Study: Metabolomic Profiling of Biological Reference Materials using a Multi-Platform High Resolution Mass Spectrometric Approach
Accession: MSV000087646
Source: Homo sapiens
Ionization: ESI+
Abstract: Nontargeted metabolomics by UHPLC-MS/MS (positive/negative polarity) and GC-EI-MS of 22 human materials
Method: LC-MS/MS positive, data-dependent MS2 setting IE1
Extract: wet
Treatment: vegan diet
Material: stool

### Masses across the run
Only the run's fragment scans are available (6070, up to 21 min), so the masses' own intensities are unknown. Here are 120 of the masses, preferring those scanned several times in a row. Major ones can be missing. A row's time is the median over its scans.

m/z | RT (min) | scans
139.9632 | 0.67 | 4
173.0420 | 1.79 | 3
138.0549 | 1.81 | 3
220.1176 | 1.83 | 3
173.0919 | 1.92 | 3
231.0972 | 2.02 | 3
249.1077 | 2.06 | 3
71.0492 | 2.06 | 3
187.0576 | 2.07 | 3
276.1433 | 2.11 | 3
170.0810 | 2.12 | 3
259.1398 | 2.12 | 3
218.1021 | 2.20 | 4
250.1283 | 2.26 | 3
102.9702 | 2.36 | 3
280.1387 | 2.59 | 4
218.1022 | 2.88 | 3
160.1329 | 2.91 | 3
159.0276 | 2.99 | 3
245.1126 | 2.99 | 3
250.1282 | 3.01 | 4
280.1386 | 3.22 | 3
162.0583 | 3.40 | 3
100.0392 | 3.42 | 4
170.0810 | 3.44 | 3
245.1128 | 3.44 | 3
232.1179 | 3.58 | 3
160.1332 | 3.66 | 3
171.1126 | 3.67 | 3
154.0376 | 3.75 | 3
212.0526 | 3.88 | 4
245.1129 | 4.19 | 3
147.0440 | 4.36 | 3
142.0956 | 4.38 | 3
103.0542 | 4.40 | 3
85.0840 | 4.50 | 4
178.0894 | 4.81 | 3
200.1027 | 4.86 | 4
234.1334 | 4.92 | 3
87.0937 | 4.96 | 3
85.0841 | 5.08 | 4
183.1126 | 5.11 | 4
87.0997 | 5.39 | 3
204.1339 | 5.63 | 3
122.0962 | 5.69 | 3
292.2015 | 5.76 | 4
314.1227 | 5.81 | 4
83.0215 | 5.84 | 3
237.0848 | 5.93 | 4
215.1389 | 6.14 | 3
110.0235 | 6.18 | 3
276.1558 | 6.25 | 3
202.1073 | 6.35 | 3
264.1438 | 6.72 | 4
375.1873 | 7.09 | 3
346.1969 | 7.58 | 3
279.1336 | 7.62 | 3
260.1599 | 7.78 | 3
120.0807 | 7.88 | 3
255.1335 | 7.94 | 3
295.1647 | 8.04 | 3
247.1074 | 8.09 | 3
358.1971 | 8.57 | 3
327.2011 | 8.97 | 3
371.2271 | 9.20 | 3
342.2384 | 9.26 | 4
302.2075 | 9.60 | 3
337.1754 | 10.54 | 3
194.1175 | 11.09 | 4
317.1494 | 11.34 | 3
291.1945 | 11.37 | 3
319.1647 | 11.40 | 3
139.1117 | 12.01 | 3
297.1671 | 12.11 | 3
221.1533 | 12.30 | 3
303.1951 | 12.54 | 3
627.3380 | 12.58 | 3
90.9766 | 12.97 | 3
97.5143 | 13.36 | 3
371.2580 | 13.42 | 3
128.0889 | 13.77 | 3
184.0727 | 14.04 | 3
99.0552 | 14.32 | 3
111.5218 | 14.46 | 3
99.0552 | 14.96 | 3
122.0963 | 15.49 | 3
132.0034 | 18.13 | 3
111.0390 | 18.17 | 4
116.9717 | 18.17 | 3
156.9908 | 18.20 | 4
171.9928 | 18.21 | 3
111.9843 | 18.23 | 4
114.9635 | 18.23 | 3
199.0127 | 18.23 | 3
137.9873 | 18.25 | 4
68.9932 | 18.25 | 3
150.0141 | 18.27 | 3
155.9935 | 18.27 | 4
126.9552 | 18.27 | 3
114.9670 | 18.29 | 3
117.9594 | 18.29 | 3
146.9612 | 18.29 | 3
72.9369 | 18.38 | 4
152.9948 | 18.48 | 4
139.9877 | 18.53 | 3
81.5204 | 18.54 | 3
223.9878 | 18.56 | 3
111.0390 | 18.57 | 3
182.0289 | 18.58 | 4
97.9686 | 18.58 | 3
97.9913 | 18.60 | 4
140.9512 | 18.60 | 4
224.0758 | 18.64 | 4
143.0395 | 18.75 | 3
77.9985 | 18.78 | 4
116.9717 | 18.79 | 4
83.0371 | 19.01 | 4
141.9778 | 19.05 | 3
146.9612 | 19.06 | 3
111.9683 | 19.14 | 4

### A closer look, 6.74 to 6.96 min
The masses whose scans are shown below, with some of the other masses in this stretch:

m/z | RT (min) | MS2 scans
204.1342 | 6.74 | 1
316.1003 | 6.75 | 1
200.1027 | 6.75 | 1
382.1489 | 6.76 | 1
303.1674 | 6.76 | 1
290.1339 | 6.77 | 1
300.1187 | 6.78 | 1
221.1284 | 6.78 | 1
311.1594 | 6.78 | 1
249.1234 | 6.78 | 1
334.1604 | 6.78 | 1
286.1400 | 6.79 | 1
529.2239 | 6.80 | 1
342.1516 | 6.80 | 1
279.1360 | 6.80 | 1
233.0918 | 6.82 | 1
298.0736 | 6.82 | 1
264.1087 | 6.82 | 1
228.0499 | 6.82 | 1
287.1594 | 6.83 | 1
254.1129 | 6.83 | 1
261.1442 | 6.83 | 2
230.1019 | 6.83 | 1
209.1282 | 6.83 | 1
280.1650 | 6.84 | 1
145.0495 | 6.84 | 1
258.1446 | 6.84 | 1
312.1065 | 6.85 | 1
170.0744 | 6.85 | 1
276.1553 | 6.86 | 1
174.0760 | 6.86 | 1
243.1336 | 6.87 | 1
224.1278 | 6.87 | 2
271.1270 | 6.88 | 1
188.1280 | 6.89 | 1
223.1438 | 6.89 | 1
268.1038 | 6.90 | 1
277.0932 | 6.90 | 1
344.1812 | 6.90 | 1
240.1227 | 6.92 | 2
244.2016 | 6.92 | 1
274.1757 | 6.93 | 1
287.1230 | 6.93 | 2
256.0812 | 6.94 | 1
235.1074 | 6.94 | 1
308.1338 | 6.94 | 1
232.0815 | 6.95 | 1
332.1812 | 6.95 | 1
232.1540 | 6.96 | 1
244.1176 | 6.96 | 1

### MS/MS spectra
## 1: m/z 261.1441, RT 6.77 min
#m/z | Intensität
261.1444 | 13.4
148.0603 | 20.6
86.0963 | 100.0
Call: Composition C11H21N2O5+; not identified further. Likely class: Carboxylic acids and derivatives.
Annotated peaks: 86.0963 = C5H12N+ loss of C6H9NO5 | 148.0603 = C5H10NO4+ loss of C6H11NO | 261.1444 = precursor

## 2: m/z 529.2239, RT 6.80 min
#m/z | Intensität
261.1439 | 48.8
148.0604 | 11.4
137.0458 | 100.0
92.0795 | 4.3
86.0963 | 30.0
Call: Low-mass fragments fit 148.0604 C5H10NO4+, 137.0458 C5H5N4O+, 86.0963 C5H12N+. Often a marker: 86.0963 (leucine or isoleucine immonium); isomers are possible.

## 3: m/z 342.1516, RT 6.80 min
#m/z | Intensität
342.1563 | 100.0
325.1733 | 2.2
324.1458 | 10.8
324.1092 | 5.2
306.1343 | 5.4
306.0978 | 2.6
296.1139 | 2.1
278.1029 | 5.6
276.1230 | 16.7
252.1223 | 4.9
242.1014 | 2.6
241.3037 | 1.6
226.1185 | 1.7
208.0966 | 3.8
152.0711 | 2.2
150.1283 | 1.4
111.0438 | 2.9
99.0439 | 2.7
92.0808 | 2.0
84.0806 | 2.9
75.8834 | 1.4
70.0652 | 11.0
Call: Low-mass fragments fit 152.0711 C8H10NO2+, 150.1283 C10H16N+, 111.0438 C6H7O2+, 99.0439 C5H7O2+, 84.0806 C5H10N+, 70.0652 C4H8N+. Often a marker: 84.0806 (lysine or pipecolate immonium), 70.0652 (proline immonium); isomers are possible.

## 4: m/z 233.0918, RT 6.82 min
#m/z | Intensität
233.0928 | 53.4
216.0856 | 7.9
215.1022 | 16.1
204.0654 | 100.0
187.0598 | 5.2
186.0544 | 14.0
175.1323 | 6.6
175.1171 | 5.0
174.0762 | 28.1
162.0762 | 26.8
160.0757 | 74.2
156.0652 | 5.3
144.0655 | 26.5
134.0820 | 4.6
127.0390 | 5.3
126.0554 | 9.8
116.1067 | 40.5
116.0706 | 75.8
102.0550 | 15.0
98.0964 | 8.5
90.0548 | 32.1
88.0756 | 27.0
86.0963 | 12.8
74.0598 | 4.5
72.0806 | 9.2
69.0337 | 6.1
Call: Ion formula probably C12H13N2O3+.
Annotated peaks: 69.0337 = C4H5O+ loss of C8H8N2O2 | 74.0598 = C3H8NO+ loss of C9H5NO2 | 90.0548 = C3H8NO2+ loss of C9H5NO | 102.0550 = C4H8NO2+ loss of C8H5NO | 126.0554 = C6H8NO2+ loss of C6H5NO | 127.0390 = C6H7O3+ loss of C6H6N2 | 144.0655 = C6H10NO3+ loss of C6H3N | 156.0652 = C7H10NO3+ loss of C5H3N | 160.0757 = C10H10NO+ loss of C2H3NO2 | 186.0544 = C11H8NO2+ loss of CH5NO | 204.0654 = C11H10NO3+ loss of CH3N | 233.0928 = precursor

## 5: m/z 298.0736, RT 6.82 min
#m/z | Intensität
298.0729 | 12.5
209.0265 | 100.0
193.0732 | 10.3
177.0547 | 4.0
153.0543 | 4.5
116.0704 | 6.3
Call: Formula C13H15NO5S ([M+H]+), rings plus double bonds: 7. No structure assigned.
Annotated peaks: 116.0704 = C5H10NO2+ loss of C8H6O3S | 153.0543 = C8H9O3+ loss of C5H7NO2S | 177.0547 = C10H9O3+ loss of C3H7NO2S | 193.0732 = C10H11NO3+• | 209.0265 = C10H9O3S+ loss of C3H7NO2 | 298.0729 = precursor

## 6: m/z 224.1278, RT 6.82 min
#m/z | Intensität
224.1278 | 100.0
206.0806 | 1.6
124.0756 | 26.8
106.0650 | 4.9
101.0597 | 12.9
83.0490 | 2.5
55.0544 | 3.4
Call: Composition C12H18NO3+; not identified further.
Annotated peaks: 55.0544 = C4H7+ loss of C8H11NO3 | 83.0490 = C5H7O+ loss of C7H11NO2 | 101.0597 = C5H9O2+ loss of C7H9NO | 106.0650 = C7H8N+ loss of C5H10O3 | 124.0756 = C7H10NO+ loss of C5H8O2 | 224.1278 = precursor

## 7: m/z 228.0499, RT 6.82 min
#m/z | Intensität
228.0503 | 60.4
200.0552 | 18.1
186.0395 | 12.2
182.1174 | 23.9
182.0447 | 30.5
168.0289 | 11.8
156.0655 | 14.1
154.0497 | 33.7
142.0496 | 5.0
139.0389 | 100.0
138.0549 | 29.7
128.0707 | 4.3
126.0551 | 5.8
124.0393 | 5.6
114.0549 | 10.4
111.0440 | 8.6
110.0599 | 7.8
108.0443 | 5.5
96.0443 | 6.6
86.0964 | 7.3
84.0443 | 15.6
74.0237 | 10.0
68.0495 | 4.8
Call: Composition C9H10NO6+; not identified further.
Annotated peaks: 68.0495 = C4H6N+ loss of C5H4O6 | 74.0237 = C2H4NO2+ loss of C7H6O4 | 84.0443 = C4H6NO+ loss of C5H4O5 | 96.0443 = C5H6NO+ loss of C4H4O5 | 108.0443 = C6H6NO+ loss of C3H4O5 | 110.0599 = C6H8NO+ loss of C3H2O5 | 111.0440 = C6H7O2+ loss of C3H3NO4 | 114.0549 = C5H8NO2+ loss of C4H2O4 | 124.0393 = C6H6NO2+ loss of C3H4O4 | 126.0551 = C6H8NO2+ loss of C3H2O4 | 128.0707 = C6H10NO2+ loss of C3O4 | 138.0549 = C7H8NO2+ loss of C2H2O4 | 139.0389 = C7H7O3+ loss of C2H3NO3 | 142.0496 = C6H8NO3+ loss of C3H2O3 | 154.0497 = C7H8NO3+ loss of C2H2O3 | 156.0655 = C7H10NO3+ loss of C2O3 | 168.0289 = C7H6NO4+ loss of C2H4O2 | 182.0447 = C8H8NO4+ loss of CH2O2 | 186.0395 = C7H8NO5+ loss of C2H2O | 200.0552 = C8H10NO5+ loss of CO | 228.0503 = precursor

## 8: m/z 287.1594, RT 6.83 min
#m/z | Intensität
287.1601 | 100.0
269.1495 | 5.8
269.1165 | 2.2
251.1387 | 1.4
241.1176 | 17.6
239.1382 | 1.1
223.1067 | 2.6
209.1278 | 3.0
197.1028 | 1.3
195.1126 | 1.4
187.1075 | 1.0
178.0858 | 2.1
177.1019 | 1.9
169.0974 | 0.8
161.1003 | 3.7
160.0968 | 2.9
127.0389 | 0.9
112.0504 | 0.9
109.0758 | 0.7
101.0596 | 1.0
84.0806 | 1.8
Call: Ion formula probably C13H23N2O5+.
Candidates for C13H22N2O5 [M+H]+, with the chance of each: CCOC(=O)N1CCC(NC(=O)CCCC(=O)O)CC1 (14%) | not listed (86%)
Annotated peaks: 84.0806 = C5H10N+ | 101.0596 = C5H9O2+ loss of C8H14N2O3 | 109.0758 = C6H9N2+ loss of C7H14O5 | 127.0389 = C6H7O3+ loss of C7H16N2O2 | 160.0968 = C7H14NO3+ loss of C6H9NO2 | 169.0974 = C8H13N2O2+ loss of C5H10O3 | 177.1019 = C10H13N2O+ | 178.0858 = C10H12NO2+ | 187.1075 = C8H15N2O3+ loss of C5H8O2 | 195.1126 = C10H15N2O2+ loss of C3H8O3 | 209.1278 = C11H17N2O2+ loss of C2H6O3 | 223.1067 = C11H15N2O3+ | 239.1382 = C12H19N2O3+ loss of CH4O2 | 241.1176 = C11H17N2O4+ loss of C2H6O | 251.1387 = C13H19N2O3+ loss of 2 H2O | 269.1495 = C13H21N2O4+ loss of H2O | 287.1601 = precursor

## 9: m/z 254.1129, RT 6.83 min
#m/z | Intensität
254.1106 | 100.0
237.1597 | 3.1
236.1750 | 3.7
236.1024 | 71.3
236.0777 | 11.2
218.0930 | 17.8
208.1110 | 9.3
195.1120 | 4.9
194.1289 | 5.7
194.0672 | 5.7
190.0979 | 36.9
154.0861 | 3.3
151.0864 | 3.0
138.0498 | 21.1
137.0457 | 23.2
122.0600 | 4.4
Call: Mass differences fit H2O to 236.1024, 2 H2O to 218.0930, CH2O2 + H2O to 190.0979. Low-mass fragments fit 122.0600 C7H8NO+.

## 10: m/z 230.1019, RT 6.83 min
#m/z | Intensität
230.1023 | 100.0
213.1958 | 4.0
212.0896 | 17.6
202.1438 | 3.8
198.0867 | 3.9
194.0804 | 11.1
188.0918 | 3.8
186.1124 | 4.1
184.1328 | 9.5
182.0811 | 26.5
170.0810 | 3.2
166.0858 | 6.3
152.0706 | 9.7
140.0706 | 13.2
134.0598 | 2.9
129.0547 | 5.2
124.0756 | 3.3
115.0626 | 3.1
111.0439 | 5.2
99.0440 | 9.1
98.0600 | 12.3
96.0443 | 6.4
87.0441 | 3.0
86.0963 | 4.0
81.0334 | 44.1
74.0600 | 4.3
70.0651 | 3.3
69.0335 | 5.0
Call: Composition C10H16NO5+; not identified further.
Annotated peaks: 69.0335 = C4H5O+ loss of C6H11NO4 | 70.0651 = C4H8N+ loss of C6H8O5 | 74.0600 = C3H8NO+ loss of C7H8O4 | 81.0334 = C5H5O+ loss of C5H11NO4 | 86.0963 = C5H12N+ loss of C5H4O5 | 87.0441 = C4H7O2+ loss of C6H9NO3 | 96.0443 = C5H6NO+ loss of C5H10O4 | 98.0600 = C5H8NO+ loss of C5H8O4 | 99.0440 = C5H7O2+ loss of C5H9NO3 | 111.0439 = C6H7O2+ loss of C4H9NO3 | 124.0756 = C7H10NO+ loss of C3H6O4 | 129.0547 = C6H9O3+ loss of C4H7NO2 | 134.0598 = C8H8NO+ | 140.0706 = C7H10NO2+ loss of C3H6O3 | 152.0706 = C8H10NO2+ loss of C2H6O3 | 166.0858 = C9H12NO2+ loss of CH2O2 + H2O | 170.0810 = C8H12NO3+ loss of C2H4O2 | 182.0811 = C9H12NO3+ loss of CH4O2 | 186.1124 = C9H16NO3+ loss of CO2 | 188.0918 = C8H14NO4+ loss of C2H2O | 194.0804 = C10H12NO3+ loss of 2 H2O | 230.1023 = precursor

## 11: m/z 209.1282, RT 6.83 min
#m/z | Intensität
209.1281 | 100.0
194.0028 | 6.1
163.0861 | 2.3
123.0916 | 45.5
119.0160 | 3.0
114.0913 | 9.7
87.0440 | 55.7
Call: Composition C11H17N2O2+; not identified further.
Annotated peaks: 87.0440 = C4H7O2+ loss of C7H10N2 | 114.0913 = C6H12NO+ loss of C5H5NO | 123.0916 = C7H11N2+ loss of C4H6O2 | 163.0861 = C9H11N2O+ loss of C2H6O | 209.1281 = precursor

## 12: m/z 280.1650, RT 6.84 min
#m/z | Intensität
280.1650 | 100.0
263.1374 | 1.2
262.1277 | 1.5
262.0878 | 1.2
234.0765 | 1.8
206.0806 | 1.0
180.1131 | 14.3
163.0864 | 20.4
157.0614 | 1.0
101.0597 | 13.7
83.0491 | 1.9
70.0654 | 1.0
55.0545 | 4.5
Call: Likely formula C14H21N3O3 ([M+H]+, ion C14H22N3O3+).
Annotated peaks: 55.0545 = C4H7+ | 70.0654 = C4H8N+ | 83.0491 = C5H7O+ loss of C9H15N3O2 | 101.0597 = C5H9O2+ loss of C9H13N3O | 157.0614 = C6H9N2O3+ loss of C8H13N | 163.0864 = C9H11N2O+ loss of C5H11NO2 | 180.1131 = C9H14N3O+ loss of C5H8O2 | 206.0806 = C11H12NO3+ loss of C3H10N2 | 280.1650 = precursor

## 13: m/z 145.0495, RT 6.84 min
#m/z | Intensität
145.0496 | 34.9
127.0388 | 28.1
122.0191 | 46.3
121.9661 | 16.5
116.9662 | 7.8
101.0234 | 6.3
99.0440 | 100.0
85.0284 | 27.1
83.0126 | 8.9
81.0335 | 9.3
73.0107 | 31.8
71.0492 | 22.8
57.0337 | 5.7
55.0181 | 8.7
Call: Composition C6H9O4+; not identified further.
Annotated peaks: 55.0181 = C3H3O+ loss of C3H6O3 | 57.0337 = C3H5O+ loss of C3H4O3 | 71.0492 = C4H7O+ loss of C2H2O3 | 81.0335 = C5H5O+ loss of CH2O2 + H2O | 83.0126 = C4H3O2+ loss of C2H6O2 | 85.0284 = C4H5O2+ loss of C2H4O2 | 99.0440 = C5H7O2+ loss of CH2O2 | 101.0234 = C4H5O3+ loss of C2H4O | 127.0388 = C6H7O3+ loss of H2O | 145.0496 = precursor

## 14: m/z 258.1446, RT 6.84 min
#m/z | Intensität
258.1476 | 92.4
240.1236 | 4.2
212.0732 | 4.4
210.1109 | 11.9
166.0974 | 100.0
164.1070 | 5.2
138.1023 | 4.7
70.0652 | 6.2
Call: Tentative formulas, best first: C11H20N3O4+ 0.86. The first would be C11H19N3O4 as [M+H]+. If C11H20N3O4+: fragment formulas: 166.0974 C8H12N3O+, 164.1070 C10H14NO+, 138.1023 C7H12N3+, 70.0652 C4H8N+.

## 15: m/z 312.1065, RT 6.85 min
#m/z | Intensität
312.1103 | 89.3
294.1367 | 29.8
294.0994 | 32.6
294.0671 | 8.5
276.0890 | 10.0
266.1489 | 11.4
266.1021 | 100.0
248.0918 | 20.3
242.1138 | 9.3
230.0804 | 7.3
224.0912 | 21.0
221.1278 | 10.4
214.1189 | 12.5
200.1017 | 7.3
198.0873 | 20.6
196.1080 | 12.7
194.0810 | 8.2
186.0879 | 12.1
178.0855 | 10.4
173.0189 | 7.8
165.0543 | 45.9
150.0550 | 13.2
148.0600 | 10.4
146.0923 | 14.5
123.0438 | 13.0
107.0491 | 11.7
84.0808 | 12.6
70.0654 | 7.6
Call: Tentatively O=C(O)CCC(NC(Cc1ccc(O)cc1)C(=O)O)C(=O)O or a related isomer (C14H17NO7, [M+H]+). Likely class: Carboxylic acids and derivatives. A better scan would help confirm this.
Candidates for C14H17NO7 [M+H]+, with the chance of each: O=C(O)CCC(NC(Cc1ccc(O)cc1)C(=O)O)C(=O)O (13%) | not listed (87%)
Annotated peaks: 70.0654 = C4H8N+ | 84.0808 = C5H10N+ | 107.0491 = C7H7O+ | 123.0438 = C7H7O2+ loss of C7H11NO5 | 148.0600 = C5H10NO4+ loss of C9H8O3 | 150.0550 = C8H8NO2+ loss of C6H10O5 | 165.0543 = C9H9O3+ loss of C5H9NO4 | 178.0855 = C10H12NO2+ loss of C4H6O5 | 194.0810 = C10H12NO3+ loss of C4H6O4 | 224.0912 = C11H14NO4+ loss of C3H4O3 | 230.0804 = C13H12NO3+ | 248.0918 = C13H14NO4+ loss of CH2O2 + H2O | 266.1021 = C13H16NO5+ loss of CH2O2 | 312.1103 = precursor

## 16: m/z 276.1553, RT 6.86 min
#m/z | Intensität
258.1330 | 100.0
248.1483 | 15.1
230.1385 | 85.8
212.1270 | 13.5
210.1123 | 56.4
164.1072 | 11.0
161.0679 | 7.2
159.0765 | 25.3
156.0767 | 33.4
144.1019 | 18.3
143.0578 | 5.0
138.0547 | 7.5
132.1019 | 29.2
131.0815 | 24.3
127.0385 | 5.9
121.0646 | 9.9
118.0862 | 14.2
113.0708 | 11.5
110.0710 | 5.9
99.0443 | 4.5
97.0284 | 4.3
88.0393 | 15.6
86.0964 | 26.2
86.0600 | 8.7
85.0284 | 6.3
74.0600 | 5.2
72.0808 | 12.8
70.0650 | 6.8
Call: Composition C11H22N3O5+; not identified further. A better scan would help confirm this.

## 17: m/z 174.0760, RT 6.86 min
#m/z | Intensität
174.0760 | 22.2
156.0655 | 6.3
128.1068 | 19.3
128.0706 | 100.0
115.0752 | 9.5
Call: Composition C7H12NO4+; not identified further.
Annotated peaks: 115.0752 = C6H11O2+ loss of CHNO2 | 128.0706 = C6H10NO2+ loss of CH2O2 | 156.0655 = C7H10NO3+ loss of H2O | 174.0760 = precursor

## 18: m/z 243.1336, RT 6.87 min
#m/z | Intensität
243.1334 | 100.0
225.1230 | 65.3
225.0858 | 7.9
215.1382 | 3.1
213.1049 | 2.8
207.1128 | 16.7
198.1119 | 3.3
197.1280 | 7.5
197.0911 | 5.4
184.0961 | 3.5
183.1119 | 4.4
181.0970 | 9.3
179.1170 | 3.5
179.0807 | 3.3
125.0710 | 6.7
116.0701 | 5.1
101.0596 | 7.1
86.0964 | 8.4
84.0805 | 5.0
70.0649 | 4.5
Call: Composition C11H19N2O4+; not identified further.
Annotated peaks: 70.0649 = C4H8N+ loss of C7H11NO4 | 84.0805 = C5H10N+ loss of C6H9NO4 | 86.0964 = C5H12N+ loss of C6H7NO4 | 101.0596 = C5H9O2+ loss of C6H10N2O2 | 116.0701 = C5H10NO2+ loss of C6H9NO2 | 125.0710 = C6H9N2O+ loss of C5H10O3 | 179.0807 = C9H11N2O2+ | 179.1170 = C10H15N2O+ loss of CH2O2 + H2O | 181.0970 = C9H13N2O2+ loss of C2H6O2 | 183.1119 = C9H15N2O2+ loss of C2H4O2 | 184.0961 = C9H14NO3+ loss of C2H5NO | 197.0911 = C9H13N2O3+ loss of C2H6O | 197.1280 = C10H17N2O2+ loss of CH2O2 | 198.1119 = C10H16NO3+ loss of CH3NO | 207.1128 = C11H15N2O2+ loss of 2 H2O | 215.1382 = C10H19N2O3+ loss of CO | 225.1230 = C11H17N2O3+ loss of H2O | 243.1334 = precursor

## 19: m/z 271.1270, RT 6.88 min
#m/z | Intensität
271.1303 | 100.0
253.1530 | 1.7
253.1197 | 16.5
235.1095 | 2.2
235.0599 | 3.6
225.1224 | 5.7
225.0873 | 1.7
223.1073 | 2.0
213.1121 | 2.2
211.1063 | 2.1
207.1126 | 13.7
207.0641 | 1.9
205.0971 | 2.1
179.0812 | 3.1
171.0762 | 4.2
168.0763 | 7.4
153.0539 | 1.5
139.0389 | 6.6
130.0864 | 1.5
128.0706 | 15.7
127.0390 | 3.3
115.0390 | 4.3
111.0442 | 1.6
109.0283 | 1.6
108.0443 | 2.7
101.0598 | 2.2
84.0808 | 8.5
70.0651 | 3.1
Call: Mass differences fit CH2O2 to 225.1224, C2H4O2 to 211.1063. Low-mass fragments fit 171.0762 C7H11N2O3+, 139.0389 C7H7O3+, 130.0864 C6H12NO2+, 128.0706 C6H10NO2+, 127.0390 C6H7O3+, 115.0390 C5H7O3+, 111.0442 C6H7O2+, 109.0283 C6H5O2+, 108.0443 C6H6NO+, 101.0598 C5H9O2+, 84.0808 C5H10N+, 70.0651 C4H8N+. Often a marker: 84.0808 (lysine or pipecolate immonium), 70.0651 (proline immonium); isomers are possible.

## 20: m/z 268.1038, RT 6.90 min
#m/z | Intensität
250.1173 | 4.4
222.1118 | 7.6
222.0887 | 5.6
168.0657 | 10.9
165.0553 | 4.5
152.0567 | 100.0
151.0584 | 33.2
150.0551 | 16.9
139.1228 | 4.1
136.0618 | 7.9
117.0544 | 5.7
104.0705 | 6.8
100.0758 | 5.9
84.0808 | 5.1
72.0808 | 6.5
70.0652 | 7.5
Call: Likely formula C10H13N5O4 ([M+H]+, ion C10H14N5O4+).
Candidates for C10H13N5O4 [M+H]+, with the chance of each: 2'-Deoxyguanosine, N=c1nc(O)c2ncn(C3CC(O)C(CO)O3)c2[nH]1 (44%) | Nc1nc(=O)c2ncn(C3OC(CO)CC3O)c2[nH]1 (6%) | not listed (50%)
Annotated peaks: 70.0652 = C4H8N+ loss of C6H6N4O4 | 72.0808 = C4H10N+ loss of C6H4N4O4 | 84.0808 = C5H10N+ loss of C5H4N4O4 | 100.0758 = C5H10NO+ loss of C5H4N4O3 | 104.0705 = C4H10NO2+ loss of C6H4N4O2 | 117.0544 = C5H9O3+ loss of C5H5N5O | 136.0618 = C5H6N5+ loss of C5H8O4 | 150.0551 = C8H8NO2+ loss of C2H6N4O2 | 152.0567 = C5H6N5O+ loss of C5H8O3 | 168.0657 = C8H10NO3+ loss of C2H4N4O

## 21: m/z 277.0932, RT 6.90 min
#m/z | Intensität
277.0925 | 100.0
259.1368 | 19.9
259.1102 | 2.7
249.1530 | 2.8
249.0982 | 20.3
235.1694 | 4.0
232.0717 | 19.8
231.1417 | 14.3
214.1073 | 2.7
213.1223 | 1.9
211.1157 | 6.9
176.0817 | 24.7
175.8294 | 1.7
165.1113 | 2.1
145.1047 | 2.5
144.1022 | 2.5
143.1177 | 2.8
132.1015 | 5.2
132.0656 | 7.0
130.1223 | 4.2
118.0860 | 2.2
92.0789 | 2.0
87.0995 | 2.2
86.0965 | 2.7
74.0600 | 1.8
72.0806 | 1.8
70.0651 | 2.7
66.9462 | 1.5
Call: Mass differences fit CO to 249.0982, CH3NO to 232.0717. Low-mass fragments fit 144.1022 C7H14NO2+, 143.1177 C7H15N2O+, 132.1015 C6H14NO2+, 132.0656 C5H10NO3+, 130.1223 C7H16NO+, 118.0860 C5H12NO2+, 86.0965 C5H12N+, 74.0600 C3H8NO+, 72.0806 C4H10N+, 70.0651 C4H8N+.

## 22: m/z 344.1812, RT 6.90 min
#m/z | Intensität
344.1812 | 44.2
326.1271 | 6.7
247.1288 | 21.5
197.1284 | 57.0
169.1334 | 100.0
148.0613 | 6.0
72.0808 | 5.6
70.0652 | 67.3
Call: Tentatively Pro-Val-Glu, CC(C)C(NC(=O)C1CCCN1)C(=O)NC(CCC(=O)O)C(=O)O or a related isomer (C15H25N3O6, [M+H]+).
Candidates for C15H25N3O6 [M+H]+, with the chance of each: Pro-Val-Glu, CC(C)C(NC(=O)C1CCCN1)C(=O)NC(CCC(=O)O)C(=O)O (36%) | not listed (64%)
Annotated peaks: 70.0652 = C4H8N+ | 72.0808 = C4H10N+ | 148.0613 = C5H10NO4+ loss of C10H16N2O2 | 169.1334 = C9H17N2O+ loss of C6H9NO5 | 197.1284 = C10H17N2O2+ loss of C5H9NO4 | 247.1288 = C10H19N2O5+ loss of C5H7NO | 344.1812 = precursor

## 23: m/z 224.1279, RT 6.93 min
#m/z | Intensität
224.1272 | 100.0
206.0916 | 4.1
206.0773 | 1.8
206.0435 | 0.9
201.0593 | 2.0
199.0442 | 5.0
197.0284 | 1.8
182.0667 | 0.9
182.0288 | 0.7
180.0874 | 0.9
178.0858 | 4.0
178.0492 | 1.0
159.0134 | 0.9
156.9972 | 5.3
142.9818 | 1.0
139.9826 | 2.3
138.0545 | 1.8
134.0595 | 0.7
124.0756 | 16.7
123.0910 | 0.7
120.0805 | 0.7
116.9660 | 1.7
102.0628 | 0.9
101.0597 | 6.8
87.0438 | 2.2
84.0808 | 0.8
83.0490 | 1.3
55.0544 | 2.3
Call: Composition C12H18NO3+; not identified further.
Annotated peaks: 55.0544 = C4H7+ loss of C8H11NO3 | 83.0490 = C5H7O+ loss of C7H11NO2 | 84.0808 = C5H10N+ loss of C7H8O3 | 87.0438 = C4H7O2+ loss of C8H11NO | 101.0597 = C5H9O2+ loss of C7H9NO | 120.0805 = C8H10N+ loss of C4H8O3 | 124.0756 = C7H10NO+ loss of C5H8O2 | 134.0595 = C8H8NO+ loss of C4H10O2 | 138.0545 = C7H8NO2+ loss of C5H10O | 178.0858 = C10H12NO2+ loss of C2H6O | 224.1272 = precursor

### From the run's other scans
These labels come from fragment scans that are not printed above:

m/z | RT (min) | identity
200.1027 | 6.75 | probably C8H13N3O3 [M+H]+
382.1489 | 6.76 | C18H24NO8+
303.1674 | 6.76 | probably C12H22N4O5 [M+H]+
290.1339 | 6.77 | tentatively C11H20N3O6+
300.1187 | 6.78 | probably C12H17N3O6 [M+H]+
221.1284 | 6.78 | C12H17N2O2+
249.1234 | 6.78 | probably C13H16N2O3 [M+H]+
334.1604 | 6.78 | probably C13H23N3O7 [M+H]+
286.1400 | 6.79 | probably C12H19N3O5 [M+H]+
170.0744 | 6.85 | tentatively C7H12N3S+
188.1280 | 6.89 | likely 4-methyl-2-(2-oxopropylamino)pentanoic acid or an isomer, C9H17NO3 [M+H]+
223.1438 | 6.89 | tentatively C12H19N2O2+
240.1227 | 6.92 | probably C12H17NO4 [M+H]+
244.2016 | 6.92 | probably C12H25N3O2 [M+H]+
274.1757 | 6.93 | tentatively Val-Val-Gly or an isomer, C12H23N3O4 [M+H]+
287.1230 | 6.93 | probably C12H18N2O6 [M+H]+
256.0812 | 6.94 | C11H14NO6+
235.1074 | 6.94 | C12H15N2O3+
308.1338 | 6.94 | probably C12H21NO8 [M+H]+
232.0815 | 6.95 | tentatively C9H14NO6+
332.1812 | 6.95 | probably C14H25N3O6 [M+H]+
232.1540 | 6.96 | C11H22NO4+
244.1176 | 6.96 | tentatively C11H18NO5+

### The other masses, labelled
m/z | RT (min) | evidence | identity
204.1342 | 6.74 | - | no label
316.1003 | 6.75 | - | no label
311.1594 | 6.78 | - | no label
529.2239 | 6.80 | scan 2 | no label
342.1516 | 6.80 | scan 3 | no label
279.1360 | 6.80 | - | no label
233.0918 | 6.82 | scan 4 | tentatively C12H13N2O3+
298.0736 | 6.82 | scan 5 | probably C13H15NO5S [M+H]+
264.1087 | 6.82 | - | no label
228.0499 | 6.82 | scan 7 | C9H10NO6+
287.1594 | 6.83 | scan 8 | tentatively C13H23N2O5+
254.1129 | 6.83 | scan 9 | no label
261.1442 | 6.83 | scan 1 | C11H21N2O5+
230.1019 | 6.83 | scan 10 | C10H16NO5+
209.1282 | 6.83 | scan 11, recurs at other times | C11H17N2O2+ (perhaps background, or a peak's tail)
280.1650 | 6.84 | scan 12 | probably C14H21N3O3 [M+H]+
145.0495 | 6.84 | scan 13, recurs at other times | C6H9O4+ (perhaps background, or a peak's tail)
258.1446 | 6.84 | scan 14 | no label
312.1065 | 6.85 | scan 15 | tentatively O=C(O)CCC(NC(Cc1ccc(O)cc1)C(=O)O)C(=O)O or an isomer, C14H17NO7 [M+H]+
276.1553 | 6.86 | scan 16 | probably C11H22N3O5+
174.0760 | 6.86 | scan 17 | C7H12NO4+
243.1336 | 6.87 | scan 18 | C11H19N2O4+
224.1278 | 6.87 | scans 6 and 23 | C12H18NO3+
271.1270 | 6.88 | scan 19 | no label
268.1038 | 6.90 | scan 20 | probably C10H13N5O4 [M+H]+
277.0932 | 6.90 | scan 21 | no label
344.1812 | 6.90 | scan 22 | tentatively Pro-Val-Glu or an isomer, C15H25N3O6 [M+H]+